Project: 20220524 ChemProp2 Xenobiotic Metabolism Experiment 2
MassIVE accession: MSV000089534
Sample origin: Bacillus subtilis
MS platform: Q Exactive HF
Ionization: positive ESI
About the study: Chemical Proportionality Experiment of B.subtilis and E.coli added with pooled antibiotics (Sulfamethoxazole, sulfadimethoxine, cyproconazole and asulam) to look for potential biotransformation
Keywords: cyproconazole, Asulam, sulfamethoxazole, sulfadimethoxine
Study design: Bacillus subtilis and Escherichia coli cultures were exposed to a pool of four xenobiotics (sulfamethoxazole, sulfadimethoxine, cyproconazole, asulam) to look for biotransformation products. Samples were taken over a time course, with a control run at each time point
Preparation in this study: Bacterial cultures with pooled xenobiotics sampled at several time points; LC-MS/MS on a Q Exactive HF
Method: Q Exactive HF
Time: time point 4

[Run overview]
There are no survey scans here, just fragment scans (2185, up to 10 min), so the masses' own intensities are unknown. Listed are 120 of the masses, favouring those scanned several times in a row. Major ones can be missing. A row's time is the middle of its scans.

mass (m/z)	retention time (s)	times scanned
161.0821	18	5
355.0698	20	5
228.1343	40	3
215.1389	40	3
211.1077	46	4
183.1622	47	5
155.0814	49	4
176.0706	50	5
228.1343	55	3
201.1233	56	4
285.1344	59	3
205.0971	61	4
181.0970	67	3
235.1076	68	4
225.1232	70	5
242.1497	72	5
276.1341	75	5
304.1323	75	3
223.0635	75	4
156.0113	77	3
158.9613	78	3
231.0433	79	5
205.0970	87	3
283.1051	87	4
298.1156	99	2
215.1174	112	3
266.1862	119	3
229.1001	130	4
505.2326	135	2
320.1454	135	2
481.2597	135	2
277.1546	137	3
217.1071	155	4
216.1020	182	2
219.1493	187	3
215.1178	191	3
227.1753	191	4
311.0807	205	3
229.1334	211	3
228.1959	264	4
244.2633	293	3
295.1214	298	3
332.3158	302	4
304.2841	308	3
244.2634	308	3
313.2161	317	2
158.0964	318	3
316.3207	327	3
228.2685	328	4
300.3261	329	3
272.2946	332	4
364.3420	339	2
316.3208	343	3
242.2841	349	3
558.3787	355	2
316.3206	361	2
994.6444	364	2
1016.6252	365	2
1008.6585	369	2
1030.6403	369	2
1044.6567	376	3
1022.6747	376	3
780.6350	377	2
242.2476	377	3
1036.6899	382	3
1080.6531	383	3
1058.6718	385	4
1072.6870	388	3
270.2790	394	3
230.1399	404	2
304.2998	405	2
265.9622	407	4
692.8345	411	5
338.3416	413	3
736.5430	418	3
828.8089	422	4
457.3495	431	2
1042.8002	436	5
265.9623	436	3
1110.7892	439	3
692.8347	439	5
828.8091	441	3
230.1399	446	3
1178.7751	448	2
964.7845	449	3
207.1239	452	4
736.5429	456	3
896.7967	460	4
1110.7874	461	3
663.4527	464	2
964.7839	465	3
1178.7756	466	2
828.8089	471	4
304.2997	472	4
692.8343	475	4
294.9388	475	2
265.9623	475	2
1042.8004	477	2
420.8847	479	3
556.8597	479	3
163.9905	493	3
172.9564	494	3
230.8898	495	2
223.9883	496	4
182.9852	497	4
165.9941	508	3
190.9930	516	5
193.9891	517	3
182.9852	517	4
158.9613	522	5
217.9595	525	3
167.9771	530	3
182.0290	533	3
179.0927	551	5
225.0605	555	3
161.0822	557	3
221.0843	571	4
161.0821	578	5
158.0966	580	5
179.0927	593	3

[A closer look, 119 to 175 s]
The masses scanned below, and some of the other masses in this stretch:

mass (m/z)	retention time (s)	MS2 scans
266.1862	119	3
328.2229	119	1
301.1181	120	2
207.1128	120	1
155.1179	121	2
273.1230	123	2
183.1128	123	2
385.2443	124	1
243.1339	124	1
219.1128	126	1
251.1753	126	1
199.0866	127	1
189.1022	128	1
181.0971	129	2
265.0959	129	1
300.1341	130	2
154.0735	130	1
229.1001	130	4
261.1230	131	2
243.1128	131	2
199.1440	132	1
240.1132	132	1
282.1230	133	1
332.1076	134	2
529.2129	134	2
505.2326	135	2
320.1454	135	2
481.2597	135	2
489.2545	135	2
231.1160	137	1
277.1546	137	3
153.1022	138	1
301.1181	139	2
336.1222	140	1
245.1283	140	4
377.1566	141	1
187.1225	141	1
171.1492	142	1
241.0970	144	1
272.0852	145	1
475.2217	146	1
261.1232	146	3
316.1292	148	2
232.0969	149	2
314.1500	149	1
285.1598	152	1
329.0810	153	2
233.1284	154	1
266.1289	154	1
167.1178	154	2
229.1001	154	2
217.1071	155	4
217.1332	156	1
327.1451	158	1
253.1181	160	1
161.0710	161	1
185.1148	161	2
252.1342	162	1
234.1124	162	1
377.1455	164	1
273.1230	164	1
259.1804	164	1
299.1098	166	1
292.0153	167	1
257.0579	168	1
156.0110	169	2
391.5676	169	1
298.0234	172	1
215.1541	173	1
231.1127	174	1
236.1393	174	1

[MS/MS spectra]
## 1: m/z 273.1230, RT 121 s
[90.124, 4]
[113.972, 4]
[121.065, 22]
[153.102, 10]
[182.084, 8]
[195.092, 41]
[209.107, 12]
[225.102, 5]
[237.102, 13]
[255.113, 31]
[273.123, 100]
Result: C15H17N2O3+; most likely C15H16N2O3 as [M+H]+. No structure assigned. Estimated probability 0.97. Class: Harmala alkaloids.
Peak assignments:
  121.065 C8H9O+ (C7H8N2O2 lost)
  153.102 C8H13N2O+ (C7H4O2 lost)
  182.084 C12H10N2+•
  195.092 C13H11N2+ (C2H6O3 lost)
  209.107 C14H13N2+ (CH2O2 + H2O lost)
  225.102 C14H13N2O+ (CH4O2 lost)
  237.102 C15H13N2O+ (2 H2O lost)
  255.113 C15H15N2O2+ (H2O lost)
  273.123 precursor
Possible structures for C15H16N2O3 [M+H]+ (probability):
  4-(9H-Pyrido[3,4-b]indol-1-yl)-1,2,4-butanetriol, OCC(O)CC(O)c1nccc2c1[nH]c1ccccc12 37%
  none of these 63%

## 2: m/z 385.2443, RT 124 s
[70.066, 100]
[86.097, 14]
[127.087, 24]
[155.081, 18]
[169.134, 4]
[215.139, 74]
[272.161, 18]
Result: C18H33N4O5+; most likely C18H32N4O5 as [M+H]+. No structure assigned. Estimated probability 0.98. Class: Polypeptides.
Peak assignments:
  70.066 C4H8N+
  86.097 C5H12N+
  127.087 C6H11N2O+
  155.081 C7H11N2O2+
  169.134 C9H17N2O+
  215.139 C10H19N2O3+ (C8H14N2O2 lost)
  272.161 C12H22N3O4+ (C6H11NO lost)
Possible structures for C18H32N4O5 [M+H]+ (probability):
  CC(C)CC(N)C(=O)NCC(=O)N1CCCC1C(=O)NC(C(=O)O)C(C)C (in silico) 11%
  CCC(C)C(N)C(=O)NCC(=O)N1CCCC1C(=O)NC(C(=O)O)C(C)C (in silico) 9%
  none of these 80%

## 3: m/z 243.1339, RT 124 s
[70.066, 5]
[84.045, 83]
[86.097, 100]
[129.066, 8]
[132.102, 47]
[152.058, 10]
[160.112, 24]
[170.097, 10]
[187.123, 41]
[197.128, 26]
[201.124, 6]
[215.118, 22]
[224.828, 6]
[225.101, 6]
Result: Composition C11H19N2O4+; not identified further. Estimated probability 1.00. Class: Carboxylic acids and derivatives.
Peak assignments:
  70.066 C4H8N+ (C7H11NO4 lost)
  84.045 C4H6NO+ (C7H13NO3 lost)
  86.097 C5H12N+ (C6H7NO4 lost)
  129.066 C5H9N2O2+ (C6H10O2 lost)
  132.102 C6H14NO2+ (C5H5NO2 lost)
  197.128 C10H17N2O2+ (CH2O2 lost)
  201.124 C9H17N2O3+ (C2H2O lost)

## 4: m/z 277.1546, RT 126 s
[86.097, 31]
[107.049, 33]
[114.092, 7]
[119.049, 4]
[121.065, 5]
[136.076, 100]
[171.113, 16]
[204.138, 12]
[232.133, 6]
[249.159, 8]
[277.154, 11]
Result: [M+H]+ of Cyclo(Tyr-Leu) (C15H20N2O3); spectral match. CC(C)CC1NC(=O)C(Cc2ccc(O)cc2)NC1=O Isomers are not excluded. Compound class: Organic acids and derivatives / Carboxylic acids and derivatives.
Peak assignments:
  86.097 C5H12N+ (C10H9NO3 lost)
  107.049 C7H7O+ (C8H14N2O2 lost)
  114.092 C6H12NO+ (C9H9NO2 lost)
  119.049 C8H7O+ (C7H14N2O2 lost)
  121.065 C8H9O+ (C7H12N2O2 lost)
  136.076 C8H10NO+ (C7H11NO2 lost)
  171.113 C8H15N2O2+ (C7H6O lost)
  204.138 C13H18NO+ (C2H3NO2 lost)
  232.133 C14H18NO2+ (CH3NO lost)
  249.159 C14H21N2O2+ (CO lost)
  277.154 precursor

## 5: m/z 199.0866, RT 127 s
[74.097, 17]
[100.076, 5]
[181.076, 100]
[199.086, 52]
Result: C12H11N2O+; most likely C12H10N2O as [M+H]+. No structure assigned. Estimated probability 1.00.
Peak assignments:
  181.076 C12H9N2+ (H2O lost)
  199.086 precursor
Possible structures for C12H10N2O [M+H]+ (probability):
  OCc1nccc2c1[nH]c1ccccc12 18%
  9H-pyrido[3,4-b]indol-3-ylmethanol, OCc1cc2c(cn1)[nH]c1ccccc12 9%
  none of these 73%

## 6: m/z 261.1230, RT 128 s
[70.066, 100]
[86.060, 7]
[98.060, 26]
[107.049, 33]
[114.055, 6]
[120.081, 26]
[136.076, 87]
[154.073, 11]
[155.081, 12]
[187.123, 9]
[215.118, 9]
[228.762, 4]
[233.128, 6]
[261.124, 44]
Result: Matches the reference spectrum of cyclo(tyrosyl-prolyl). Formula C14H16N2O3, ion [M+H]+, structure O=C1C(Cc2ccc(O)cc2)N=C(O)C2CCCN12. (Organic acids and derivatives > Carboxylic acids and derivatives).
Peak assignments:
  70.066 C4H8N+ pyrrolinium (proline/pyrrolidine immonium)
  98.060 C5H8NO+ (C9H9NO2 lost)
  107.049 C7H7O+ hydroxybenzyl
  136.076 C8H10NO+ tyrosine immonium
  154.073 C7H10N2O2+•
  155.081 C7H11N2O2+ (C7H6O lost)
  233.128 C13H17N2O2+ (CO lost)
  261.124 precursor

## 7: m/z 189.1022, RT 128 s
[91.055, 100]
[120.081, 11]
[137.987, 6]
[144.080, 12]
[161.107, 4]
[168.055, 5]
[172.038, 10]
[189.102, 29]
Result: Composition C11H13N2O+; not identified further. Estimated probability 0.99.
Peak assignments:
  91.055 C7H7+ (C4H6N2O lost)
  120.081 C8H10N+ (C3H3NO lost)
  144.080 C10H10N+ (CH3NO lost)
  161.107 C10H13N2+ (CO lost)
  189.102 precursor
Possible structures for C11H12N2O [M+H]+ (probability):
  N-(2-cyanoethyl)-2-phenylacetamide, N#CCCNC(=O)Cc1ccccc1 26%
  N-benzyl-3-cyanopropanamide, N#CCCC(=O)NCc1ccccc1 17%
  none of these 57%

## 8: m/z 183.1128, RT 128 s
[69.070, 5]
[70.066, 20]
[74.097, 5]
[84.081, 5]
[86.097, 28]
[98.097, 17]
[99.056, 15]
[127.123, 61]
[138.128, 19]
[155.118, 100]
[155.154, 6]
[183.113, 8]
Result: Composition C9H15N2O2+; not identified further. Estimated probability 0.97. Class: Carboxylic acids and derivatives.
Peak assignments:
  69.070 C5H9+ (C4H6N2O2 lost)
  70.066 C4H8N+ (C5H7NO2 lost)
  74.097 C4H12N+ (C5H3NO2 lost)
  84.081 C5H10N+ (C4H5NO2 lost)
  86.097 C5H12N+ (C4H3NO2 lost)
  98.097 C6H12N+ (C3H3NO2 lost)
  99.056 C4H7N2O+ (C5H8O lost)
  127.123 C7H15N2+ (C2O2 lost)
  155.118 C8H15N2O+ (CO lost)
  183.113 precursor
Possible structures for C9H14N2O2 [M+H]+ (probability):
  Cyclo(dehydroala-Leu), C=C1NC(=O)C(CC(C)C)NC1=O 22%
  Cyclo-(dehydroAla-Ile), C=C1NC(=O)C(C(C)CC)NC1=O 4%
  none of these 74%

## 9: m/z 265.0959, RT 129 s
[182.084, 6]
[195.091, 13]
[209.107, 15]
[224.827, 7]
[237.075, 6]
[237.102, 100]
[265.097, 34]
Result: Composition C16H13N2O2+; not identified further. Estimated probability 0.99.
Peak assignments:
  195.091 C13H11N2+ (C3H2O2 lost)
  209.107 C14H13N2+ (C2O2 lost)
  237.102 C15H13N2O+ (CO lost)
  265.097 precursor

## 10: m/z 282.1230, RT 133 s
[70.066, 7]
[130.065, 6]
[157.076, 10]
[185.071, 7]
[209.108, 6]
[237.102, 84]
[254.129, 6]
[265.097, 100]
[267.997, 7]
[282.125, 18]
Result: Composition C16H16N3O2+; not identified further. Estimated probability 1.00.
Peak assignments:
  70.066 C4H8N+
  130.065 C9H8N+ (C7H8N2O2 lost)
  157.076 C10H9N2+ (C6H7NO2 lost)
  185.071 C11H9N2O+ (C5H7NO lost)
  209.108 C14H13N2+ (C2H3NO2 lost)
  237.102 C15H13N2O+ (CH3NO lost)
  254.129 C15H16N3O+ (CO lost)
  265.097 C16H13N2O2+ (NH3 lost)
  282.125 precursor

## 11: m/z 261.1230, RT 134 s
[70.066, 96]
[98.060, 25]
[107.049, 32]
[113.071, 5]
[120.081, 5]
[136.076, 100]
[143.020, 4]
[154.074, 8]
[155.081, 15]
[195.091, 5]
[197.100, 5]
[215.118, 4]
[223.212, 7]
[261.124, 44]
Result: cyclo(tyrosyl-prolyl), C14H16N2O3, [M+H]+, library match (level 2). SMILES O=C1C(Cc2ccc(O)cc2)N=C(O)C2CCCN12. Class: Carboxylic acids and derivatives.
Peak assignments:
  70.066 C4H8N+ pyrrolinium (proline/pyrrolidine immonium)
  98.060 C5H8NO+ (C9H9NO2 lost)
  107.049 C7H7O+ hydroxybenzyl
  113.071 C5H9N2O+ (C9H8O2 lost)
  136.076 C8H10NO+ tyrosine immonium
  155.081 C7H11N2O2+ (C7H6O lost)
  261.124 precursor

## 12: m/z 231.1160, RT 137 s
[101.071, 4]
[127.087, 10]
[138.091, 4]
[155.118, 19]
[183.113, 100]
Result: Composition C10H19N2O2S+; not identified further. Estimated probability 1.00. Class: Carboximidic acids and derivatives.
Peak assignments:
  101.071 C4H9N2O+ (C6H10OS lost)
  127.087 C6H11N2O+ (C4H8OS lost)
  138.091 C8H12NO+ (C2H7NOS lost)
  155.118 C8H15N2O+ (C2H4OS lost)
  183.113 C9H15N2O2+ (CH4S lost)

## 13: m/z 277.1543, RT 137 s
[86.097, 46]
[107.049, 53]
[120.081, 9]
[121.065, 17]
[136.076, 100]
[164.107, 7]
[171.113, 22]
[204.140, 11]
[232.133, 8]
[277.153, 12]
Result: Cyclo(Tyr-Leu), C15H20N2O3, [M+H]+, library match (level 2). SMILES CC(C)CC1NC(=O)C(Cc2ccc(O)cc2)NC1=O A positional isomer or stereoisomer could give the same spectrum.
Peak assignments:
  86.097 C5H12N+ (C10H9NO3 lost)
  107.049 C7H7O+ (C8H14N2O2 lost)
  136.076 C8H10NO+ (C7H11NO2 lost)
  171.113 C8H15N2O2+ (C7H6O lost)
  277.153 precursor

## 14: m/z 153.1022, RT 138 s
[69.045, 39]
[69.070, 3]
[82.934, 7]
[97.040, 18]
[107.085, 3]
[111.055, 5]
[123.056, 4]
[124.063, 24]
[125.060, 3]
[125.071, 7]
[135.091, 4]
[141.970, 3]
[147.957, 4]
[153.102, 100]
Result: Composition C8H13N2O+; not identified further. Estimated probability 0.99.
Peak assignments:
  69.045 C3H5N2+ (C5H8O lost)
  69.070 C5H9+ (C3H4N2O lost)
  97.040 C4H5N2O+ (C4H8 lost)
  111.055 C5H7N2O+ (C3H6 lost)
  123.056 C6H7N2O+ (C2H6 lost)
  124.063 C6H8N2O+•
  125.071 C6H9N2O+ (C2H4 lost)
  135.091 C8H11N2+ (H2O lost)
  153.102 precursor

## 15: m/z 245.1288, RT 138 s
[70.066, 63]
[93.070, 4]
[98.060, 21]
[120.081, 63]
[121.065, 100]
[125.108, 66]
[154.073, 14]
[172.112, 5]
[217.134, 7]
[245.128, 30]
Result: cyclo(L-Phe-D-Pro), O=C1NC(Cc2ccccc2)C(=O)N2CCCC12 or a close isomer (C14H16N2O2, [M+H]+). Estimated probability 0.95.
Peak assignments:
  70.066 C4H8N+ (C10H9NO2 lost)
  93.070 C7H9+ (C7H8N2O2 lost)
  98.060 C5H8NO+ (C9H9NO lost)
  120.081 C8H10N+ (C6H7NO2 lost)
  121.065 C8H9O+ (C6H8N2O lost)
  125.108 C7H13N2+ (C7H4O2 lost)
  154.073 C7H10N2O2+•
  172.112 C12H14N+ (C2H3NO2 lost)
  217.134 C13H17N2O+ (CO lost)
  245.128 precursor

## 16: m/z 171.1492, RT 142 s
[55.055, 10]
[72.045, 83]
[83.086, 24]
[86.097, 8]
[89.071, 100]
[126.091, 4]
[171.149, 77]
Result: C9H19N2O+; most likely C9H18N2O as [M+H]+. No structure assigned. Estimated probability 0.94.
Peak assignments:
  55.055 C4H7+ (C5H12N2O lost)
  72.045 C3H6NO+ (C6H13N lost)
  83.086 C6H11+ (C3H8N2O lost)
  86.097 C5H12N+ (C4H7NO lost)
  89.071 C3H9N2O+ (C6H10 lost)
  126.091 C7H12NO+ (C2H7N lost)
  171.149 precursor
Possible structures for C9H18N2O [M+H]+ (probability):
  3-Cyclohexyl-1,1-dimethylurea, CN(C)C(=O)NC1CCCCC1 38%
  none of these 62%

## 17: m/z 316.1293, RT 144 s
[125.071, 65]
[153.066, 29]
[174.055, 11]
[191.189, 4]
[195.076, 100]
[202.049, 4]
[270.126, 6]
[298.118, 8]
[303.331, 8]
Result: C16H18N3O4+; most likely C16H17N3O4 as [M+H]+. No structure assigned. Estimated probability 0.98.
Peak assignments:
  125.071 C6H9N2O+ (C10H9NO3 lost)
  153.066 C7H9N2O2+ (C9H9NO2 lost)
  174.055 C10H8NO2+ (C6H10N2O2 lost)
  195.076 C9H11N2O3+ (C7H7NO lost)
  298.118 C16H16N3O3+ (H2O lost)
Possible structures for C16H17N3O4 [M+H]+ (probability):
  Asperochramide D, O=C1NC(CC2(O)C(=O)Nc3ccccc32)C(=O)N2CCCC12 8%
  O=CNc1ccccc1C(=O)CC1NC(=O)C2CCCN2C1=O (in silico) 4%
  none of these 88%

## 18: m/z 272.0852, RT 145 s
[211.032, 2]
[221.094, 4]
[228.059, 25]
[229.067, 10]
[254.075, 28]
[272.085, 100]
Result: C14H14N3OS+; most likely C14H13N3OS as [M+H]+. No structure assigned. Estimated probability 0.81.
Peak assignments:
  211.032 C12H7N2S+ (C2H7NO lost)
  221.094 C14H11N3+•
  228.059 C12H10N3S+ (C2H4O lost)
  229.067 C12H11N3S+•
  254.075 C14H12N3S+ (H2O lost)
  272.085 precursor

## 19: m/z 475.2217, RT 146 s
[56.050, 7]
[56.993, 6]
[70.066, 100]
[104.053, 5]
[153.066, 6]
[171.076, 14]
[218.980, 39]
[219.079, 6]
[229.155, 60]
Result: Composition C20H35N4O7S+; not identified further. Estimated probability 1.00.
Peak assignments:
  56.050 C3H6N+
  70.066 C4H8N+
  104.053 C4H10NS+
  153.066 C7H9N2O2+
  171.076 C7H11N2O3+
  229.155 C11H21N2O3+

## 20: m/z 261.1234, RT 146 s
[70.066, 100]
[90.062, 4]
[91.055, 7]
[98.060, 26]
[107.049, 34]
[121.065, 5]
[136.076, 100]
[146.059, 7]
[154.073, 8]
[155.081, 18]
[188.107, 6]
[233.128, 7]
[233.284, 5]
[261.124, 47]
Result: Putatively cyclo(tyrosyl-prolyl) (C14H16N2O3, [M+H]+): O=C1C(Cc2ccc(O)cc2)N=C(O)C2CCCN12. Belongs to Organic acids and derivatives > Carboxylic acids and derivatives.
Peak assignments:
  70.066 C4H8N+ pyrrolinium (proline/pyrrolidine immonium)
  98.060 C5H8NO+ (C9H9NO2 lost)
  107.049 C7H7O+ hydroxybenzyl
  136.076 C8H10NO+ tyrosine immonium
  155.081 C7H11N2O2+ (C7H6O lost)
  188.107 C12H14NO+ (C2H3NO2 lost)
  233.128 C13H17N2O2+ (CO lost)
  261.124 precursor

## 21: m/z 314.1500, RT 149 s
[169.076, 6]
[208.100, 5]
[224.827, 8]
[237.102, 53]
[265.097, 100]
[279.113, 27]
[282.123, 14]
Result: Tentative composition C17H20N3O3+. Estimated probability 0.73.
Peak assignments:
  169.076 C11H9N2+ (C6H11NO3 lost)
  237.102 C15H13N2O+ (C2H7NO2 lost)
  265.097 C16H13N2O2+
  279.113 C17H15N2O2+ (H2O + NH3 lost)
  282.123 C16H16N3O2+ (CH4O lost)

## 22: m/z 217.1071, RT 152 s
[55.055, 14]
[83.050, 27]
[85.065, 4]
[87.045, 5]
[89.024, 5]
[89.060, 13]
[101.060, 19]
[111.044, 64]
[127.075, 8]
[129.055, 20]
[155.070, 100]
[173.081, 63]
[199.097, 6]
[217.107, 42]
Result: Composition C10H17O5+; not identified further. Estimated probability 0.99.
Peak assignments:
  55.055 C4H7+ (C6H10O5 lost)
  83.050 C5H7O+ (C5H10O4 lost)
  85.065 C5H9O+ (C5H8O4 lost)
  87.045 C4H7O2+ (C6H10O3 lost)
  89.024 C3H5O3+ (C7H12O2 lost)
  89.060 C4H9O2+ (C6H8O3 lost)
  101.060 C5H9O2+ (C5H8O3 lost)
  111.044 C6H7O2+ (C4H10O3 lost)
  127.075 C7H11O2+ (C3H6O3 lost)
  129.055 C6H9O3+ (C4H8O2 lost)
  155.070 C8H11O3+ (C2H6O2 lost)
  173.081 C8H13O4+ (C2H4O lost)
  199.097 C10H15O4+ (H2O lost)
  217.107 precursor

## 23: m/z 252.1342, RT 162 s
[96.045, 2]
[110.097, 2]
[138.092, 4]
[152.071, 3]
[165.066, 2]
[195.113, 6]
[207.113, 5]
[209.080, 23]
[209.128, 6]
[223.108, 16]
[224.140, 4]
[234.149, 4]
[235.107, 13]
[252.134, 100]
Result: C12H18N3O3+; most likely C12H17N3O3 as [M+H]+. No structure assigned. Estimated probability 0.87.
Peak assignments:
  96.045 C5H6NO+ (C7H12N2O2 lost)
  110.097 C7H12N+ (C5H6N2O3 lost)
  138.092 C8H12NO+ (C4H6N2O2 lost)
  152.071 C8H10NO2+ (C4H8N2O lost)
  165.066 C8H9N2O2+ (C4H9NO lost)
  195.113 C10H15N2O2+ (C2H3NO lost)
  207.113 C11H15N2O2+ (CH3NO lost)
  209.080 C9H11N3O3+•
  209.128 C11H17N2O2+ (HNCO lost)
  223.108 C11H15N2O3+ (CH3N lost)
  224.140 C11H18N3O2+ (CO lost)
  235.107 C12H15N2O3+ (NH3 lost)
  252.134 precursor

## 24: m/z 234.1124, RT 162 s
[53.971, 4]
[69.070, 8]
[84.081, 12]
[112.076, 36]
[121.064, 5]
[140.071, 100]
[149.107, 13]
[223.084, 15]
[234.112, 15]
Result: C13H16NO3+; most likely C13H15NO3 as [M+H]+. No structure assigned. Estimated probability 0.72.
Peak assignments:
  69.070 C5H9+ (C8H7NO3 lost)
  84.081 C5H10N+ (C8H6O3 lost)
  112.076 C6H10NO+ (C7H6O2 lost)
  121.064 C8H9O+ (C5H7NO2 lost)
  140.071 C7H10NO2+ (C6H6O lost)
  234.112 precursor
Possible structures for C13H15NO3 [M+H]+ (probability):
  1-(2-phenoxyethyl)piperidine-2,6-dione, O=C1CCCC(=O)N1CCOc1ccccc1 17%
  none of these 83%

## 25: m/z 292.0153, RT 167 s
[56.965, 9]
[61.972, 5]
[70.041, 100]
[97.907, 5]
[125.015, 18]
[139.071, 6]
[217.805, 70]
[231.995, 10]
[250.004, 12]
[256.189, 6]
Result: C10H11KN3O3S+; most likely C10H11N3O3S as [M+K]+. No structure assigned. Estimated probability 0.91. Class: Benzene and substituted derivatives. This ion alone may not settle the call.
Peak assignments:
  231.995 C8H7KN3OS+ (C2H4O2 lost)
  250.004 C8H9KN3O2S+ (C2H2O lost)

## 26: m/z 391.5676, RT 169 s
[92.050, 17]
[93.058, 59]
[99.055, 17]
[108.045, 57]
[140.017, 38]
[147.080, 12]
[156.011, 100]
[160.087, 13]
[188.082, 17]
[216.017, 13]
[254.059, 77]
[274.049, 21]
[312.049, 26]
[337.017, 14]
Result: By mass alone: 160.087 C9H10N3+, 108.045 C6H6NO+, 99.055 C4H7N2O+, 92.050 C6H6N+.

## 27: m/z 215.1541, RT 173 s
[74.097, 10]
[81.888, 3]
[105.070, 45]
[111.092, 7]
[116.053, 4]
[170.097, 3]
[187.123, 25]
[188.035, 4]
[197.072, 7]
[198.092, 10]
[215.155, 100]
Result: Composition C14H19N2+; not identified further. Estimated probability 0.97.
Peak assignments:
  74.097 C4H12N+ (C10H7N lost)
  105.070 C8H9+ (C6H10N2 lost)
  111.092 C6H11N2+ (C8H8 lost)
  170.097 C12H12N+ (C2H7N lost)
  187.123 C12H15N2+ (C2H4 lost)
  215.155 precursor

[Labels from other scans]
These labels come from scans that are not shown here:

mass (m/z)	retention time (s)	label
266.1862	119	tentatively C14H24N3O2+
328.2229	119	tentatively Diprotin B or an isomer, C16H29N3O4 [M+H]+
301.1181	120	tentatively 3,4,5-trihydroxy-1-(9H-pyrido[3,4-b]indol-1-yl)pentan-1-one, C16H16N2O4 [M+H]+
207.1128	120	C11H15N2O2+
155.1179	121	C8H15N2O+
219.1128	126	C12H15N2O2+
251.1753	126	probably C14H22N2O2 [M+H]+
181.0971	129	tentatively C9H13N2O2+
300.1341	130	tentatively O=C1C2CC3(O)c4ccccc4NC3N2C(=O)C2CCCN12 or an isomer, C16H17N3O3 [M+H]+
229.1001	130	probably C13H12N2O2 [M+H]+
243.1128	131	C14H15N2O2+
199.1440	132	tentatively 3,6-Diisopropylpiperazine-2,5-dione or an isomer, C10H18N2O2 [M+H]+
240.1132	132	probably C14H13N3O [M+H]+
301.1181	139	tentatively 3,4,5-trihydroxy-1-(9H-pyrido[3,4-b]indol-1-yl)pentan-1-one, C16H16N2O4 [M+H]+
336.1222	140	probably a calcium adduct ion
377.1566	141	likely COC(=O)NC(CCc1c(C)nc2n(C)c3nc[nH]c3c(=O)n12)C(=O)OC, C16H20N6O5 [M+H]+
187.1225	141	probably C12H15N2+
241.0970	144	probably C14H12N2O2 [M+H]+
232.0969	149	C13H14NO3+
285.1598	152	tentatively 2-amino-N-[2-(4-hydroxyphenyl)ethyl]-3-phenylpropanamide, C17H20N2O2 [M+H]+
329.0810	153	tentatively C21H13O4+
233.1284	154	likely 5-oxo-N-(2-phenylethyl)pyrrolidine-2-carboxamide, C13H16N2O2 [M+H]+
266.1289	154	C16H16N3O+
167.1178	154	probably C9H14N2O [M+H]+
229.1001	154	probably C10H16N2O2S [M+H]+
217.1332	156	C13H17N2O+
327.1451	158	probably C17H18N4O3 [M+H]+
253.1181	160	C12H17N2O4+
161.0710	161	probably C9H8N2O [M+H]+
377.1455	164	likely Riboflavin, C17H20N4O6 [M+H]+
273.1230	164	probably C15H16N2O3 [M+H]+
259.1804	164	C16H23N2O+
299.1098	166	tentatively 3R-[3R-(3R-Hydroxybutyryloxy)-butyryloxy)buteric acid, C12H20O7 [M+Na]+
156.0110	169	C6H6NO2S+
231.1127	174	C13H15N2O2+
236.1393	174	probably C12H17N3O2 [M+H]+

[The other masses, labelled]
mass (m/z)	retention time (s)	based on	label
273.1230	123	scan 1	probably C15H16N2O3 [M+H]+
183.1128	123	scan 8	C9H15N2O2+
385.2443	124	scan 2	probably C18H32N4O5 [M+H]+
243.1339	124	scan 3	C11H19N2O4+
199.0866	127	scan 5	probably C12H10N2O [M+H]+
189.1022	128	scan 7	C11H13N2O+
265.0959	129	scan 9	C16H13N2O2+
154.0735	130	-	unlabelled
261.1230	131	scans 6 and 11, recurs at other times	putatively cyclo(tyrosyl-prolyl), C14H16N2O3 [M+H]+ (perhaps background, or a peak's tail)
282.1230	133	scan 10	C16H16N3O2+
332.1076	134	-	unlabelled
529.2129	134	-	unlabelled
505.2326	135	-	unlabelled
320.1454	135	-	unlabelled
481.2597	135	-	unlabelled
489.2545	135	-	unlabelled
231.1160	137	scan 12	C10H19N2O2S+
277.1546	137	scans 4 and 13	putatively Cyclo(Tyr-Leu) or an isomer, C15H20N2O3 [M+H]+
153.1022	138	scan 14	C8H13N2O+
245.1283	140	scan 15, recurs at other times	cyclo(L-Phe-D-Pro) or an isomer, C14H16N2O2 [M+H]+ (perhaps background, or a peak's tail)
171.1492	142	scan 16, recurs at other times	probably C9H18N2O [M+H]+ (perhaps background, or a peak's tail)
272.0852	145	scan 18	probably C14H13N3OS [M+H]+
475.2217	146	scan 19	C20H35N4O7S+
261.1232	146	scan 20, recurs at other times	putatively cyclo(tyrosyl-prolyl), C14H16N2O3 [M+H]+ (perhaps background, or a peak's tail)
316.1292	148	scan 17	probably C16H17N3O4 [M+H]+
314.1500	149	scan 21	tentatively C17H20N3O3+
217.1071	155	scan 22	C10H17O5+
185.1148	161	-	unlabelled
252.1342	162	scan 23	probably C12H17N3O3 [M+H]+
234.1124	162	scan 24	probably C13H15NO3 [M+H]+
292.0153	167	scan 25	probably C10H11N3O3S [M+K]+
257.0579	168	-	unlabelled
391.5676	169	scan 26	unlabelled
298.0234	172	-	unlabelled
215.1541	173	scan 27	C14H19N2+